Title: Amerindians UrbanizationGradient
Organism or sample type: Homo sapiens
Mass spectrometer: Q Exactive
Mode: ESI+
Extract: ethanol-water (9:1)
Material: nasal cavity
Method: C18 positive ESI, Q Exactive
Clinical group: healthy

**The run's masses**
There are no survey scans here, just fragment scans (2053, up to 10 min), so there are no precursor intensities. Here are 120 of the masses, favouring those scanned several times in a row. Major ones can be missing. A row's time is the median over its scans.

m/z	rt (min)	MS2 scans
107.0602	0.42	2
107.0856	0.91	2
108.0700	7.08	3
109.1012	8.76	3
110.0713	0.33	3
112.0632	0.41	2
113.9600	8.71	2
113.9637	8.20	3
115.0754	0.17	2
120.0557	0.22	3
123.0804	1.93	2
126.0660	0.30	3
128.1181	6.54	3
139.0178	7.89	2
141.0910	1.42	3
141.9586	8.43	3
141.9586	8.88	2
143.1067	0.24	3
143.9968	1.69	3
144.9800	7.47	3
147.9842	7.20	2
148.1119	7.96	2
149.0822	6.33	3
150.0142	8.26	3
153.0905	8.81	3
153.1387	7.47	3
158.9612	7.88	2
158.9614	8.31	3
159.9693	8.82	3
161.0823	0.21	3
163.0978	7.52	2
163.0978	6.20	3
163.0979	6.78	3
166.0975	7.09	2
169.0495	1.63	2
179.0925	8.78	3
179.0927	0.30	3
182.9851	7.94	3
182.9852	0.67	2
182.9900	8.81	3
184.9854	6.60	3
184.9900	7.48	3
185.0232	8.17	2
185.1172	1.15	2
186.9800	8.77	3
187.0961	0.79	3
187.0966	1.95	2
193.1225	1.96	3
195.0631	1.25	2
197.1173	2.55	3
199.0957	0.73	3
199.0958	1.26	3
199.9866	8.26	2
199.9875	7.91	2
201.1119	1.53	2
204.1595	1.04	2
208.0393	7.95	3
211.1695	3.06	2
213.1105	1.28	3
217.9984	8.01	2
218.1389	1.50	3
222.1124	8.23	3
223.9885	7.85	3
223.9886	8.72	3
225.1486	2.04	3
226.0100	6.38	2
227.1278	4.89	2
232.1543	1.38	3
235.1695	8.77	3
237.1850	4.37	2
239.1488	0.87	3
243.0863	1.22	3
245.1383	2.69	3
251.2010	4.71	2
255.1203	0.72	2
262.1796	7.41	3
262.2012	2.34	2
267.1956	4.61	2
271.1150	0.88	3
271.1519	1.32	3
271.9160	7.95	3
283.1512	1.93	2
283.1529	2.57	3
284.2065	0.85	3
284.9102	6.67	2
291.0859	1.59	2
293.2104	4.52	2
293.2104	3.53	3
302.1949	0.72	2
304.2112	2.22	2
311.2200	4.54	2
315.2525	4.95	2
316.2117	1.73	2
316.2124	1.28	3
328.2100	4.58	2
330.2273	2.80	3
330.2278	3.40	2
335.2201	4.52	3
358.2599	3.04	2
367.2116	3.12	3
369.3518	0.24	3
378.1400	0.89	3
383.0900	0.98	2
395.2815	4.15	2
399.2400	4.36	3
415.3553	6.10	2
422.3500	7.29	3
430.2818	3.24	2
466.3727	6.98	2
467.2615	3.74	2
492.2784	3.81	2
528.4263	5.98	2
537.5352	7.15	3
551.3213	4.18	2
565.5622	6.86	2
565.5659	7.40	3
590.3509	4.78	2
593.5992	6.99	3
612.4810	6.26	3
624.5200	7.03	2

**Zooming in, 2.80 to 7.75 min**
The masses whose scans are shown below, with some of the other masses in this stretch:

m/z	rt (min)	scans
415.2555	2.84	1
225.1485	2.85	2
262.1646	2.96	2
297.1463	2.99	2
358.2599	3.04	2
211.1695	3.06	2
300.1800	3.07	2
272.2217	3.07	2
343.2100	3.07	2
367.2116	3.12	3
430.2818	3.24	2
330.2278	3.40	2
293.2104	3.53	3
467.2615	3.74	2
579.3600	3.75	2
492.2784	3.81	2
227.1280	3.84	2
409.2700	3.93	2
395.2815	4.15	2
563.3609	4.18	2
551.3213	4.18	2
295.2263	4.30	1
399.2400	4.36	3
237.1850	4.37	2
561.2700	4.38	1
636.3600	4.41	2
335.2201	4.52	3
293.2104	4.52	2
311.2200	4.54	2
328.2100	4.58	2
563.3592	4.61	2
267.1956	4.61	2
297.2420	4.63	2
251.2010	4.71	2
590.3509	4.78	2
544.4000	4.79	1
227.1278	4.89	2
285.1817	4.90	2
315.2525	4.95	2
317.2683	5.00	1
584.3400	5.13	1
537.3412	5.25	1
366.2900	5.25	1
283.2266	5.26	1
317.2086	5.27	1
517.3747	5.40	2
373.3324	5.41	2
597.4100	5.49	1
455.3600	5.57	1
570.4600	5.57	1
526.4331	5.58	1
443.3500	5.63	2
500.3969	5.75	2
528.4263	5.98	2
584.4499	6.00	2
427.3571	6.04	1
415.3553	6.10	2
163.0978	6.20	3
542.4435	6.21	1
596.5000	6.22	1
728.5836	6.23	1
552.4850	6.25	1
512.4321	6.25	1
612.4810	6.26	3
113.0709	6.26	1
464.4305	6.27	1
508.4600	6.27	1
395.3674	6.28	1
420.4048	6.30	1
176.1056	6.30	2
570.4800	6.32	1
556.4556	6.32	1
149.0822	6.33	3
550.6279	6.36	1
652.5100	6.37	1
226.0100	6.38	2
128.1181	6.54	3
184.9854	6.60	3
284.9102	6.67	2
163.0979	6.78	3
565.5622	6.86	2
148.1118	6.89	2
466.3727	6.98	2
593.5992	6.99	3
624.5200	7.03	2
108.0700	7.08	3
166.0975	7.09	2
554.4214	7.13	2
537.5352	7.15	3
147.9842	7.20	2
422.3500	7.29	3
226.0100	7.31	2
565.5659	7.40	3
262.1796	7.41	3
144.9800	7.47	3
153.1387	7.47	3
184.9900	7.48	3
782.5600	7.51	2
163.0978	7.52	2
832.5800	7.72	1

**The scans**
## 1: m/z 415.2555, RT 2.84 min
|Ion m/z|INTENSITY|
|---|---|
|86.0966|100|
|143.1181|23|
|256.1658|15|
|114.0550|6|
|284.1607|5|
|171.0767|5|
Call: Ion C19H35N4O6+, likely [M+H]+ of C19H34N4O6; structure open. Estimated probability 0.92.
Peak formulas, by exact mass:
86.0966 C5H12N+
114.0550 C5H8NO2+
143.1181 C7H15N2O+
171.0767 C7H11N2O3+
256.1658 C12H22N3O3+ (loss of C7H13NO3)
284.1607 C13H22N3O4+ (loss of C6H13NO2)

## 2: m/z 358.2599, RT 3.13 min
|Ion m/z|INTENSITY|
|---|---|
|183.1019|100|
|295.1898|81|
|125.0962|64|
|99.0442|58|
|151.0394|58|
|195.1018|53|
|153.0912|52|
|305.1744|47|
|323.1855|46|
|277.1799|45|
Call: The ion is C19H36NO5+. Estimated probability 0.93.
Peak formulas, by exact mass:
99.0442 C5H7O2+
151.0394 C8H7O3+
153.0912 C9H13O2+
183.1019 C10H15O3+ (loss of C9H21NO2)
195.1018 C11H15O3+
277.1799 C17H25O3+
295.1898 C17H27O4+

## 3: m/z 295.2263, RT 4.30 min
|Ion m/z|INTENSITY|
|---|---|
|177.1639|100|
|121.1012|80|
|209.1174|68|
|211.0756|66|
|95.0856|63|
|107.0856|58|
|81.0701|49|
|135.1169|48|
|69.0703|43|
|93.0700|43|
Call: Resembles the [M+H-H2O]+ spectrum of FA 18:3;O2 (m/z 293.2111); the precursor differs by +H2. (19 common, 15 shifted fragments) Ion formula C18H31O3+. Treat the relationship as a lead only.
Peak formulas, by exact mass:
69.0703 C5H9+
81.0701 C6H9+
93.0700 C7H9+
95.0856 C7H11+
107.0856 C8H11+ (loss of C10H20O3)
135.1169 C10H15+ (loss of C8H16O3)

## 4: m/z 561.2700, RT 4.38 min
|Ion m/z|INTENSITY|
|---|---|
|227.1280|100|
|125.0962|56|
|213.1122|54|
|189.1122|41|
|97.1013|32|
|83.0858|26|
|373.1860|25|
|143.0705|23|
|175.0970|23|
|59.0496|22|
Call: Ion formula probably C30H41O10+. Estimated probability 0.57.
Peak formulas, by exact mass:
59.0496 C3H7O+
83.0858 C6H11+
97.1013 C7H13+
143.0705 C7H11O3+
175.0970 C8H15O4+
189.1122 C9H17O4+
213.1122 C11H17O4+
227.1280 C12H19O4+
373.1860 C18H29O8+ (loss of C12H12O2)

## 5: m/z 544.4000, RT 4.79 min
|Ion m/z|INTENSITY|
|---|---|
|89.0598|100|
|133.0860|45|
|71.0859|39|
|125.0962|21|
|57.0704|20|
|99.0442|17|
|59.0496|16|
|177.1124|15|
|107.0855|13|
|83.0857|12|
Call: Ion formula probably C33H54NO5+. Estimated probability 0.66.
Peak formulas, by exact mass:
57.0704 C4H9+
59.0496 C3H7O+
71.0859 C5H11+
83.0857 C6H11+
99.0442 C5H7O2+
107.0855 C8H11+

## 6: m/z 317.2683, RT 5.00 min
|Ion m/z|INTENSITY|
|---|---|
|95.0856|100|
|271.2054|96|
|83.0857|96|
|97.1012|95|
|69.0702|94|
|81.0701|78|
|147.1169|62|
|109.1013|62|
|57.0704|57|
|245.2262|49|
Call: Ion C18H37O4+, likely [M+H]+ of C18H36O4; structure open. Estimated probability 1.00.
Peak formulas, by exact mass:
57.0704 C4H9+
69.0702 C5H9+
81.0701 C6H9+
83.0857 C6H11+
95.0856 C7H11+
97.1012 C7H13+
109.1013 C8H13+
147.1169 C11H15+
245.2262 C18H29+

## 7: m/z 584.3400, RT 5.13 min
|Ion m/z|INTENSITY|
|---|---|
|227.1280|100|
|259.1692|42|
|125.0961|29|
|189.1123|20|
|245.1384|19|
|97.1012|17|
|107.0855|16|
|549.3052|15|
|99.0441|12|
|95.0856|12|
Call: Ion formula probably C28H51NNaO10+. Another ion of the same compound would help confirm this. Estimated probability 0.77.
Peak formulas, by exact mass:
95.0856 C7H11+
97.1012 C7H13+
99.0441 C5H7O2+
107.0855 C8H11+
189.1123 C9H17O4+
227.1280 C12H19O4+
245.1384 C12H21O5+
259.1692 C17H23O2+

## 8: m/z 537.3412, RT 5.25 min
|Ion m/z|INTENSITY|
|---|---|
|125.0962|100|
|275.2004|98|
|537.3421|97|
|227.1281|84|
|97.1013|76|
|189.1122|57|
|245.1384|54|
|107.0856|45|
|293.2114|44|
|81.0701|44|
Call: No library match. Tentative formulas, best first: C30H49O8+, score 0.87. If right, neutral C30H48O8, [M+H]+. Under C30H49O8+: fragment formulas: 293.2114 C18H29O3+, 275.2004 C18H27O2+, 245.1384 C12H21O5+, 227.1281 C12H19O4+, 189.1122 C9H17O4+, 107.0856 C8H11+, 97.1013 C7H13+, 81.0701 C6H9+.

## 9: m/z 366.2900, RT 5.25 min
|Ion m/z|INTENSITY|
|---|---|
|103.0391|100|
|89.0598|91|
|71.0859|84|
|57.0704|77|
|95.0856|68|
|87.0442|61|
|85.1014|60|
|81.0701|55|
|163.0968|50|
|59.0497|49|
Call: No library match. No formula scored well. Small ions: 103.0391 C4H7O3+, 95.0856 C7H11+, 89.0598 C4H9O2+, 87.0442 C4H7O2+, 85.1014 C6H13+, 81.0701 C6H9+, 71.0859 C5H11+, 59.0497 C3H7O+, 57.0704 C4H9+. Often a marker: 89.0598 (polyethylene glycol unit); isomers are possible.

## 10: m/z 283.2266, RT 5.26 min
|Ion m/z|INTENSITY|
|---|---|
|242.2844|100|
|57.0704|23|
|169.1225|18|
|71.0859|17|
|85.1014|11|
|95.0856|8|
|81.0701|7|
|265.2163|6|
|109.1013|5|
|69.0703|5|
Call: The ion is C17H31O3+. This scan alone may not settle the call. Some main peaks are unassigned, so the spectrum may be mixed.

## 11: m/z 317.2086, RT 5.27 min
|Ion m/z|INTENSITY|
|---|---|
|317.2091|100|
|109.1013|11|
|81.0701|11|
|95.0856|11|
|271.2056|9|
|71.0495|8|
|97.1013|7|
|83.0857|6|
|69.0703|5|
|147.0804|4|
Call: The ion is C18H30NaO3+. Another ion of the same compound would help confirm this. Estimated probability 0.98.
Peak formulas, by exact mass:
69.0703 C5H9+
71.0495 C4H7O+
81.0701 C6H9+
83.0857 C6H11+
95.0856 C7H11+
97.1013 C7H13+
109.1013 C8H13+
147.0804 C10H11O+
317.2091 C18H30NaO3+ (precursor)

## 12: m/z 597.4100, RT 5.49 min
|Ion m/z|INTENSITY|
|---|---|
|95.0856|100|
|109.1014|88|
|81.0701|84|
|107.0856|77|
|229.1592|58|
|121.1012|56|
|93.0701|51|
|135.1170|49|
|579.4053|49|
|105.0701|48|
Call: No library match. Tentative formulas, best first: C44H53O+, score 0.23. Small ions: 135.1170 C10H15+, 109.1014 C8H13+, 107.0856 C8H11+, 105.0701 C8H9+, 95.0856 C7H11+, 93.0701 C7H9+, 81.0701 C6H9+.

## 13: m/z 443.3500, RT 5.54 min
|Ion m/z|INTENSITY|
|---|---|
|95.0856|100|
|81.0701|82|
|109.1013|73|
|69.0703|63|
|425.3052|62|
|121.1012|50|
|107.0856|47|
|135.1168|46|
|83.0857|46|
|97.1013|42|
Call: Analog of 11-oxo-alpha-amyrin (CC1CCC2(C)CCC3(C)C(=CC(=O)C4C5(C)CCC(O)C(C)(C)C5CCC43C)C2C1C); mass difference +1.9793, +O -CH2. 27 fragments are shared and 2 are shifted. That gives C29H46O3 ([M+H]+). The formula is firmer than the structure.
Peak formulas, by exact mass:
69.0703 C5H9+
81.0701 C6H9+
83.0857 C6H11+
95.0856 C7H11+
107.0856 C8H11+
109.1013 C8H13+
135.1168 C10H15+

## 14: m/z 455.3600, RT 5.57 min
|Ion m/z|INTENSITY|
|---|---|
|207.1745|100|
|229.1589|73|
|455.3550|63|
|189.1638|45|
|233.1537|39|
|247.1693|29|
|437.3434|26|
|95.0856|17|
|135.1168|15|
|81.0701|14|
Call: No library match. Tentative formulas, best first: C24H47N4O4+, score 0.09. Small ions: 135.1168 C10H15+, 95.0856 C7H11+, 81.0701 C6H9+.

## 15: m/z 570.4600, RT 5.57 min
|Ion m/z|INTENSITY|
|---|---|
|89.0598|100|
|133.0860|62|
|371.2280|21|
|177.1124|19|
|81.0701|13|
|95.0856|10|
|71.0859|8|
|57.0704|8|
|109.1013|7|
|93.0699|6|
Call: Ion C29H64NO9+, likely [M+NH4]+ of C29H60O9; structure open. This scan alone may not settle the call. Estimated probability 0.88.
Candidates for C29H60O9 [M+NH4]+, with the chance of each:
CCCCCCCCCCCCCOCCOCCOCCOCCOCCOCCOCCOCCO (15%)
CC(C)CCCCCCCCCCOCCOCCOCCOCCOCCOCCOCCOCCO (5%)
not listed (80%)
Peak formulas, by exact mass:
57.0704 C4H9+
71.0859 C5H11+
81.0701 C6H9+
89.0598 C4H9O2+
93.0699 C7H9+
95.0856 C7H11+
109.1013 C8H13+
177.1124 C8H17O4+
371.2280 C16H35O9+ (loss of C13H29N)

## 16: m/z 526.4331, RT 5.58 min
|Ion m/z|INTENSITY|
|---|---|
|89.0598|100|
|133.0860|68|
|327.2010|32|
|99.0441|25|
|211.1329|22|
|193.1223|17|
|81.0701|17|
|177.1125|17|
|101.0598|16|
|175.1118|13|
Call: Ion C27H60NO8+, likely [M+NH4]+ of C27H56O8; structure open. This scan alone may not settle the call. Estimated probability 0.89.
Candidates for C27H56O8 [M+NH4]+, with the chance of each:
CCCCCCCCCCCCCOCCOCCOCCOCCOCCOCCOCCO (15%)
CCCCCCCCCCCC(C)OCCOCCOCCOCCOCCOCCOCCO (in silico) (8%)
not listed (77%)
Peak formulas, by exact mass:
81.0701 C6H9+
99.0441 C5H7O2+
101.0598 C5H9O2+
175.1118 C12H15O+
193.1223 C12H17O2+
211.1329 C12H19O3+
327.2010 C14H31O8+ (loss of C13H29N)

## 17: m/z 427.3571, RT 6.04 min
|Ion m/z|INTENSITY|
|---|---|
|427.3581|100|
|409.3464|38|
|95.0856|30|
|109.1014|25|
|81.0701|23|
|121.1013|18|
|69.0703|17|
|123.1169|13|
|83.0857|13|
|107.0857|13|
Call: Level 3: related to the [M+H-H2O]+ ion of 7alpha-Hydroxycholesterol, CC(C)CCCC(C)C1CCC2C3C(O)C=C4CC(O)CCC4(C)C3CCC12C, with +C2H2O (+42.0106 Da). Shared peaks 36, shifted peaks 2. Ion formula C29H47O2+. The link is tentative.
Peak formulas, by exact mass:
69.0703 C5H9+
81.0701 C6H9+
83.0857 C6H11+
95.0856 C7H11+
107.0857 C8H11+
109.1014 C8H13+
123.1169 C9H15+
409.3464 C29H45O+ (loss of H2O)
427.3581 C29H47O2+ (precursor)

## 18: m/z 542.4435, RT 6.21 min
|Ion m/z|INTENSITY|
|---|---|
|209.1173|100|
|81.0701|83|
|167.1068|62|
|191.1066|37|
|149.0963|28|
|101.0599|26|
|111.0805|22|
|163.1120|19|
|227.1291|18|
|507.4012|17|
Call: Ion C31H60NO6+, likely [M+NH4]+ of C31H56O6; structure open. This scan alone may not settle the call. Estimated probability 0.74.
Peak formulas, by exact mass:
81.0701 C6H9+
101.0599 C5H9O2+
111.0805 C7H11O+
149.0963 C10H13O+
163.1120 C11H15O+
167.1068 C10H15O2+
191.1066 C12H15O2+
209.1173 C12H17O3+
227.1291 C12H19O4+

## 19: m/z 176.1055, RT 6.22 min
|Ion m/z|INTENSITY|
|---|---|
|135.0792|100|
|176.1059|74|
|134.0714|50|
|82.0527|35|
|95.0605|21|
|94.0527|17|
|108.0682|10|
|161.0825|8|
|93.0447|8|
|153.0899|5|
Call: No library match. No formula scored well. Small ions: 134.0714 C7H8N3+.

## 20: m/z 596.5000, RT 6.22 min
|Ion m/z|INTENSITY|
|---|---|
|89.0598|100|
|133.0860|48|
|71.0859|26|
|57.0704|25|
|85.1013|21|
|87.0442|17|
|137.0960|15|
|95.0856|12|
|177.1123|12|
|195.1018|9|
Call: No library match. No formula scored well. Small ions: 95.0856 C7H11+, 89.0598 C4H9O2+, 87.0442 C4H7O2+, 85.1013 C6H13+, 71.0859 C5H11+, 57.0704 C4H9+. Often a marker: 89.0598 (polyethylene glycol unit); isomers are possible.

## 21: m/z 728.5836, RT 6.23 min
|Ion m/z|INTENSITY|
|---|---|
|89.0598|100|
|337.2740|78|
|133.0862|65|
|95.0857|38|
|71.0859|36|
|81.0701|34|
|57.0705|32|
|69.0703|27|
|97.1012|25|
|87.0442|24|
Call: Ion C38H82NO11+, likely [M+NH4]+ of C38H78O11; structure open. Estimated probability 0.81. Likely class: Organooxygen compounds. This scan alone may not settle the call.
Candidates for C38H78O11 [M+NH4]+, with the chance of each:
CCCCCCCCCCCCCCCCCCOCCOCCOCCOCCOCCOCCOCCOCCOCCOCCO (9%)
CCCCCCCCCCCCCCOCC(C)OCC(C)OCC(C)OCC(C)OCCOCCOCCOCCOCCOCCO (8%)
CCCCCCCCCCCCCCCOCC(C)OCC(C)OCC(C)OCCOCCOCCOCCOCCOCCOCCO (4%)
CCCCCCCCCCCCOCC(C)OCC(C)OCC(C)OCC(C)OCC(C)OCC(C)OCCOCCOCCOCCO (4%)
CCCCCCCCCCCCCCCCOCC(C)OCC(C)OCCOCCOCCOCCOCCOCCOCCOCCO (in silico) (3%)
not listed (72%)
Peak formulas, by exact mass:
57.0705 C4H9+
69.0703 C5H9+
71.0859 C5H11+
81.0701 C6H9+
87.0442 C4H7O2+
95.0857 C7H11+
97.1012 C7H13+
337.2740 C21H37O3+

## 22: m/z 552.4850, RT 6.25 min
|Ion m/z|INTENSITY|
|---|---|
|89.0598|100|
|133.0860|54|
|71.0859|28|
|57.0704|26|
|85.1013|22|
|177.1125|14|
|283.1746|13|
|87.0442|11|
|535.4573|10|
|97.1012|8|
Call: Tentatively CCCCCCCCCCCCCCCCCCOCCOCCOCCOCCOCCOCCO or a related isomer (C30H62O7, [M+NH4]+). Estimated probability 0.66. Likely class: Organooxygen compounds.
Peak formulas, by exact mass:
57.0704 C4H9+
71.0859 C5H11+
85.1013 C6H13+
87.0442 C4H7O2+
97.1012 C7H13+
283.1746 C12H27O7+
535.4573 C30H63O7+ (loss of NH3)

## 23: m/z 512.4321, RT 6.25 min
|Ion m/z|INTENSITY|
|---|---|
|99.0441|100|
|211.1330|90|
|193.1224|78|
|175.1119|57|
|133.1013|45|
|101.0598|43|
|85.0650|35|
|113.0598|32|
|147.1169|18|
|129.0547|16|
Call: Ion C30H58NO5+, likely [M+NH4]+ of C30H54O5; structure open. Estimated probability 0.78.
Peak formulas, by exact mass:
85.0650 C5H9O+
99.0441 C5H7O2+
101.0598 C5H9O2+
113.0598 C6H9O2+
129.0547 C6H9O3+
147.1169 C11H15+
175.1119 C12H15O+
193.1224 C12H17O2+
211.1330 C12H19O3+

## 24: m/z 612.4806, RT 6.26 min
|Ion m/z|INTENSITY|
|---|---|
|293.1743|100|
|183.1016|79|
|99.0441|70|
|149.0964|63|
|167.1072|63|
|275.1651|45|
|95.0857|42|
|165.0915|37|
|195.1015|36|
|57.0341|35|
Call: Ion formula probably C35H66NO7+. Estimated probability 0.58.
Peak formulas, by exact mass:
57.0341 C3H5O+
95.0857 C7H11+
99.0441 C5H7O2+
149.0964 C10H13O+
165.0915 C10H13O2+
167.1072 C10H15O2+
183.1016 C10H15O3+
195.1015 C11H15O3+
275.1651 C17H23O3+
293.1743 C17H25O4+

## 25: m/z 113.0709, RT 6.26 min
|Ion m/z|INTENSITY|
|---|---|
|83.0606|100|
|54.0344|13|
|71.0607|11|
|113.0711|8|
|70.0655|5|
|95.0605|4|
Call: Ion C5H9N2O+, likely [M+H]+ of C5H8N2O; structure open. Estimated probability 0.76.
Peak formulas, by exact mass:
54.0344 C3H4N+ (loss of C2H5NO)
70.0655 C4H8N+ (loss of HNCO)
71.0607 C3H7N2+ (loss of C2H2O)
83.0606 C4H7N2+ (loss of CH2O)
95.0605 C5H7N2+ (loss of H2O)
113.0711 C5H9N2O+ (precursor)

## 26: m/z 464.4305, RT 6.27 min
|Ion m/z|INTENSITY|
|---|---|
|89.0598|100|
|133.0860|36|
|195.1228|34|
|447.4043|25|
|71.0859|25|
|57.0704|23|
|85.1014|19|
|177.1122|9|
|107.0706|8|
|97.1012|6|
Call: Tentatively 2-[2-[2-(2-octadecoxyethoxy)ethoxy]ethoxy]ethanol, CCCCCCCCCCCCCCCCCCOCCOCCOCCOCCO or a related isomer (C26H54O5, [M+NH4]+). Estimated probability 0.68.
Peak formulas, by exact mass:
57.0704 C4H9+
71.0859 C5H11+
85.1014 C6H13+
97.1012 C7H13+
107.0706 C4H11O3+
195.1228 C8H19O5+
447.4043 C26H55O5+ (loss of NH3)

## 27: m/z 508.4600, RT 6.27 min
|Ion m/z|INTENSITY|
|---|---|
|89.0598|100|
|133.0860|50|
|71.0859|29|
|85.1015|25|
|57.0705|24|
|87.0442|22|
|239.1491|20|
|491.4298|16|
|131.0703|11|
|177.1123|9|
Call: Ion C28H62NO6+, likely [M+NH4]+ of C28H58O6; structure open. Estimated probability 0.90.
Candidates for C28H58O6 [M+NH4]+, with the chance of each:
2-[2-[2-[2-(2-octadecoxyethoxy)ethoxy]ethoxy]ethoxy]ethanol, CCCCCCCCCCCCCCCCCCOCCOCCOCCOCCOCCO (49%)
not listed (51%)
Peak formulas, by exact mass:
57.0705 C4H9+
71.0859 C5H11+
85.1015 C6H13+
87.0442 C4H7O2+
131.0703 C6H11O3+
239.1491 C10H23O6+
491.4298 C28H59O6+ (loss of NH3)

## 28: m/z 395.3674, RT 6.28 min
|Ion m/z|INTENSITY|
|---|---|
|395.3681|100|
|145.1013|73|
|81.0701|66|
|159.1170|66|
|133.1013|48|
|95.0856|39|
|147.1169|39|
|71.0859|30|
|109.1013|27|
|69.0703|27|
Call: Ion C29H47+, likely [M+H-2H2O]+ of C29H50O2; structure open. Estimated probability 0.86.
Peak formulas, by exact mass:
69.0703 C5H9+
71.0859 C5H11+
81.0701 C6H9+
95.0856 C7H11+
109.1013 C8H13+
145.1013 C11H13+
147.1169 C11H15+
159.1170 C12H15+
395.3681 C29H47+ (precursor)

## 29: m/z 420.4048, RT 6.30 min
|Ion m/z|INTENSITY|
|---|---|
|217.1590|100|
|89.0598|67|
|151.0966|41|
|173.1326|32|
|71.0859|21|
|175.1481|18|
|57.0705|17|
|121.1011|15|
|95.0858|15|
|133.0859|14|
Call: Ion C24H54NO4+, likely [M+NH4]+ of C24H50O4; structure open. Estimated probability 0.98.
Candidates for C24H50O4 [M+NH4]+, with the chance of each:
2-[2-(2-octadecoxyethoxy)ethoxy]ethanol, CCCCCCCCCCCCCCCCCCOCCOCCOCCO (43%)
not listed (57%)
Peak formulas, by exact mass:
57.0705 C4H9+
71.0859 C5H11+
95.0858 C7H11+
151.0966 C6H15O4+
175.1481 C13H19+

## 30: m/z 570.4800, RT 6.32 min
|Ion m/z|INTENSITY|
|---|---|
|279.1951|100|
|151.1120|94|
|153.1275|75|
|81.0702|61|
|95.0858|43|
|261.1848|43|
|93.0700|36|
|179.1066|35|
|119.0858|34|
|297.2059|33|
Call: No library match. No formula scored well. Small ions: 151.1120 C10H15O+, 119.0858 C9H11+, 95.0858 C7H11+, 93.0700 C7H9+, 81.0702 C6H9+.

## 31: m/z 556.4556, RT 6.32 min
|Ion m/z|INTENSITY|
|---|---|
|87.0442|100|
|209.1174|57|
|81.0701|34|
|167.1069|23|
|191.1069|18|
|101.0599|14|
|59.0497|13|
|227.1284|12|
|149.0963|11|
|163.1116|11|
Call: Ion C32H62NO6+, likely [M+NH4]+ of C32H58O6; structure open. Estimated probability 0.85.
Peak formulas, by exact mass:
59.0497 C3H7O+
81.0701 C6H9+
87.0442 C4H7O2+
101.0599 C5H9O2+
149.0963 C10H13O+
163.1116 C11H15O+
167.1069 C10H15O2+
191.1069 C12H15O2+
209.1174 C12H17O3+
227.1284 C12H19O4+

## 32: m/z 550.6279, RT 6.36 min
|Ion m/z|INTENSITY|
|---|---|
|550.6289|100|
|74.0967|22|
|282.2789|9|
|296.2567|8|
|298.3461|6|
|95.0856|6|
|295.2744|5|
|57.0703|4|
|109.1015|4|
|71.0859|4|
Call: Ion formula probably C38H80N+. Estimated probability 0.86.
Peak formulas, by exact mass:
57.0703 C4H9+
71.0859 C5H11+
74.0967 C4H12N+
298.3461 C20H44N+
550.6289 C38H80N+ (precursor)

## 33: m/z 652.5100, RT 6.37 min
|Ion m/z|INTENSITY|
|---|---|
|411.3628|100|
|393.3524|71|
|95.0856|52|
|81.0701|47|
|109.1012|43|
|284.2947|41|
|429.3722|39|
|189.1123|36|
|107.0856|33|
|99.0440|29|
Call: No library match. Tentative formulas, best first: C45H66NO2+, score 0.26. Small ions: 109.1012 C8H13+, 107.0856 C8H11+, 95.0856 C7H11+, 81.0701 C6H9+.

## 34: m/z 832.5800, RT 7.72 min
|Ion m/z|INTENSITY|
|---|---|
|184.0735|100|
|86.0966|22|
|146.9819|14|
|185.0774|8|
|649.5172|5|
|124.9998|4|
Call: Ion C48H83NO8P+, likely [M+H]+ of C48H82NO8P; structure open. Estimated probability 0.97.
Peak formulas, by exact mass:
86.0966 C5H12N+
124.9998 C2H6O4P+
184.0735 C5H15NO4P+

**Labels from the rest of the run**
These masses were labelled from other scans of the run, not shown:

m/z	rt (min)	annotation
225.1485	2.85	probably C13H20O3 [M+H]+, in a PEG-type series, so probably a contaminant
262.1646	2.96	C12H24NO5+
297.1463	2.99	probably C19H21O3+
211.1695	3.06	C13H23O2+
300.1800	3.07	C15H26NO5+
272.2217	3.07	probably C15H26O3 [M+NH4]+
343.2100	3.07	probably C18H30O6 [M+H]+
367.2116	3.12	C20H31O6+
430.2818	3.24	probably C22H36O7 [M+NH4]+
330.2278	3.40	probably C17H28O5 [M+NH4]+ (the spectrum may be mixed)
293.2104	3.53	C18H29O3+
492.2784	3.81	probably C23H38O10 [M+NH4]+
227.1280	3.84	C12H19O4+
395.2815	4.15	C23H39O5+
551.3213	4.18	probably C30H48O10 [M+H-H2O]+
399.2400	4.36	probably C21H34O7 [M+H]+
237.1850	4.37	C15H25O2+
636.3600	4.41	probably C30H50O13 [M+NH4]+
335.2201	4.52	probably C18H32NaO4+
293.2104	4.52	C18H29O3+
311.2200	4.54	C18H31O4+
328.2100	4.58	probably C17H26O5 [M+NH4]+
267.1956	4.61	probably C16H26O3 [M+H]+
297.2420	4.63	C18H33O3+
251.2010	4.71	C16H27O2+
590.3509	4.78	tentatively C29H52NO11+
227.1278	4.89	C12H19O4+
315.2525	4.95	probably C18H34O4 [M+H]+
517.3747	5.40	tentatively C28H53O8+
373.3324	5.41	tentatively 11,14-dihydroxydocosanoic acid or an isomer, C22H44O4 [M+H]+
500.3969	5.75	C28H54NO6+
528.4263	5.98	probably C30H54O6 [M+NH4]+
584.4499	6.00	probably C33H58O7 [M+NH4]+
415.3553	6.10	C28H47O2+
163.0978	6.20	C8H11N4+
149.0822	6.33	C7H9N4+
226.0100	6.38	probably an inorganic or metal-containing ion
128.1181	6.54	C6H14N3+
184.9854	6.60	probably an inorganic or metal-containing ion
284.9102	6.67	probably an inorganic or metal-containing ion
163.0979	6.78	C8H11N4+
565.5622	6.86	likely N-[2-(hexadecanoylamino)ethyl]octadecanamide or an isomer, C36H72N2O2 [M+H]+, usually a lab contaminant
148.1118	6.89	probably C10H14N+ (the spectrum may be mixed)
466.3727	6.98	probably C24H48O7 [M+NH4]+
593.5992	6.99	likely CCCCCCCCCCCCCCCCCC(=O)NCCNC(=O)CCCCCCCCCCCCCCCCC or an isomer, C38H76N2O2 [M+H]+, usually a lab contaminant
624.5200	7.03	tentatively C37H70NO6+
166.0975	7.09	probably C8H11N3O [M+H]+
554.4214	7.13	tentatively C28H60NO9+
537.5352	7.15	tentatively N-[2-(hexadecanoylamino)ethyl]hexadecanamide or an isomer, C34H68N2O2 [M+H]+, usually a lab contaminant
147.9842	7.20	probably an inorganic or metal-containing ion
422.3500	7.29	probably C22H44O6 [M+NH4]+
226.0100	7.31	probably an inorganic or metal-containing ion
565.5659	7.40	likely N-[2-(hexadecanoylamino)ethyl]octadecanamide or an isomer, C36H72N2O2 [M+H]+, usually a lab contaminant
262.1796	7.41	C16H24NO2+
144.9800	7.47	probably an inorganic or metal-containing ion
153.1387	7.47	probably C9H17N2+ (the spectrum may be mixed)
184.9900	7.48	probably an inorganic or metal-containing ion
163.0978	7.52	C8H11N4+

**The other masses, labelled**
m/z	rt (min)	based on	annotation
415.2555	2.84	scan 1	probably C19H34N4O6 [M+H]+
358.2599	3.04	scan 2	C19H36NO5+
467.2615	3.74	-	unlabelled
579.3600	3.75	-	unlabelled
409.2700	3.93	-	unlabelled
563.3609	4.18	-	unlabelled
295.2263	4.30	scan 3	C18H31O3+
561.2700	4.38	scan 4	tentatively C30H41O10+
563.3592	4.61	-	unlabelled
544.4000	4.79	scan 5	tentatively C33H54NO5+
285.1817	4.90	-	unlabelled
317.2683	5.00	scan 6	probably C18H36O4 [M+H]+
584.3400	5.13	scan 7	tentatively C28H51NNaO10+
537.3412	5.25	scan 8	unlabelled
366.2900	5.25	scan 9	unlabelled
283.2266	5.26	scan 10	probably C17H31O3+ (the spectrum may be mixed)
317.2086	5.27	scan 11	probably C18H30NaO3+
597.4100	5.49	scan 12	unlabelled
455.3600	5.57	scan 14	unlabelled
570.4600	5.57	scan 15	probably C29H60O9 [M+NH4]+
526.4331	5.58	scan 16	probably C27H56O8 [M+NH4]+
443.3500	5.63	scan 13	probably C29H46O3 [M+H]+
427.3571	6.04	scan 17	C29H47O2+
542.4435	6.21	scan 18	probably C31H56O6 [M+NH4]+
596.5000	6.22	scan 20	unlabelled
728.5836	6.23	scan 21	probably C38H78O11 [M+NH4]+
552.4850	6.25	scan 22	tentatively CCCCCCCCCCCCCCCCCCOCCOCCOCCOCCOCCOCCO or an isomer, C30H62O7 [M+NH4]+, usually a lab contaminant
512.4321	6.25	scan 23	probably C30H54O5 [M+NH4]+
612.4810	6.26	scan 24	tentatively C35H66NO7+
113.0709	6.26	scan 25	probably C5H8N2O [M+H]+
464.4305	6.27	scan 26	tentatively 2-[2-[2-(2-octadecoxyethoxy)ethoxy]ethoxy]ethanol or an isomer, C26H54O5 [M+NH4]+, usually a lab contaminant
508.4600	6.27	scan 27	probably C28H58O6 [M+NH4]+
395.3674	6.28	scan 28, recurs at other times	probably C29H50O2 [M+H-2H2O]+ (perhaps background, or a peak's tail)
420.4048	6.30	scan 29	probably C24H50O4 [M+NH4]+
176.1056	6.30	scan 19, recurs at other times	unlabelled (perhaps background, or a peak's tail)
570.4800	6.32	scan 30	unlabelled
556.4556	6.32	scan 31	probably C32H58O6 [M+NH4]+
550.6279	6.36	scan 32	tentatively C38H80N+
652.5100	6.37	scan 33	unlabelled
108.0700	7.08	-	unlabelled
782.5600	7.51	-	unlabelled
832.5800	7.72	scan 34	probably C48H82NO8P [M+H]+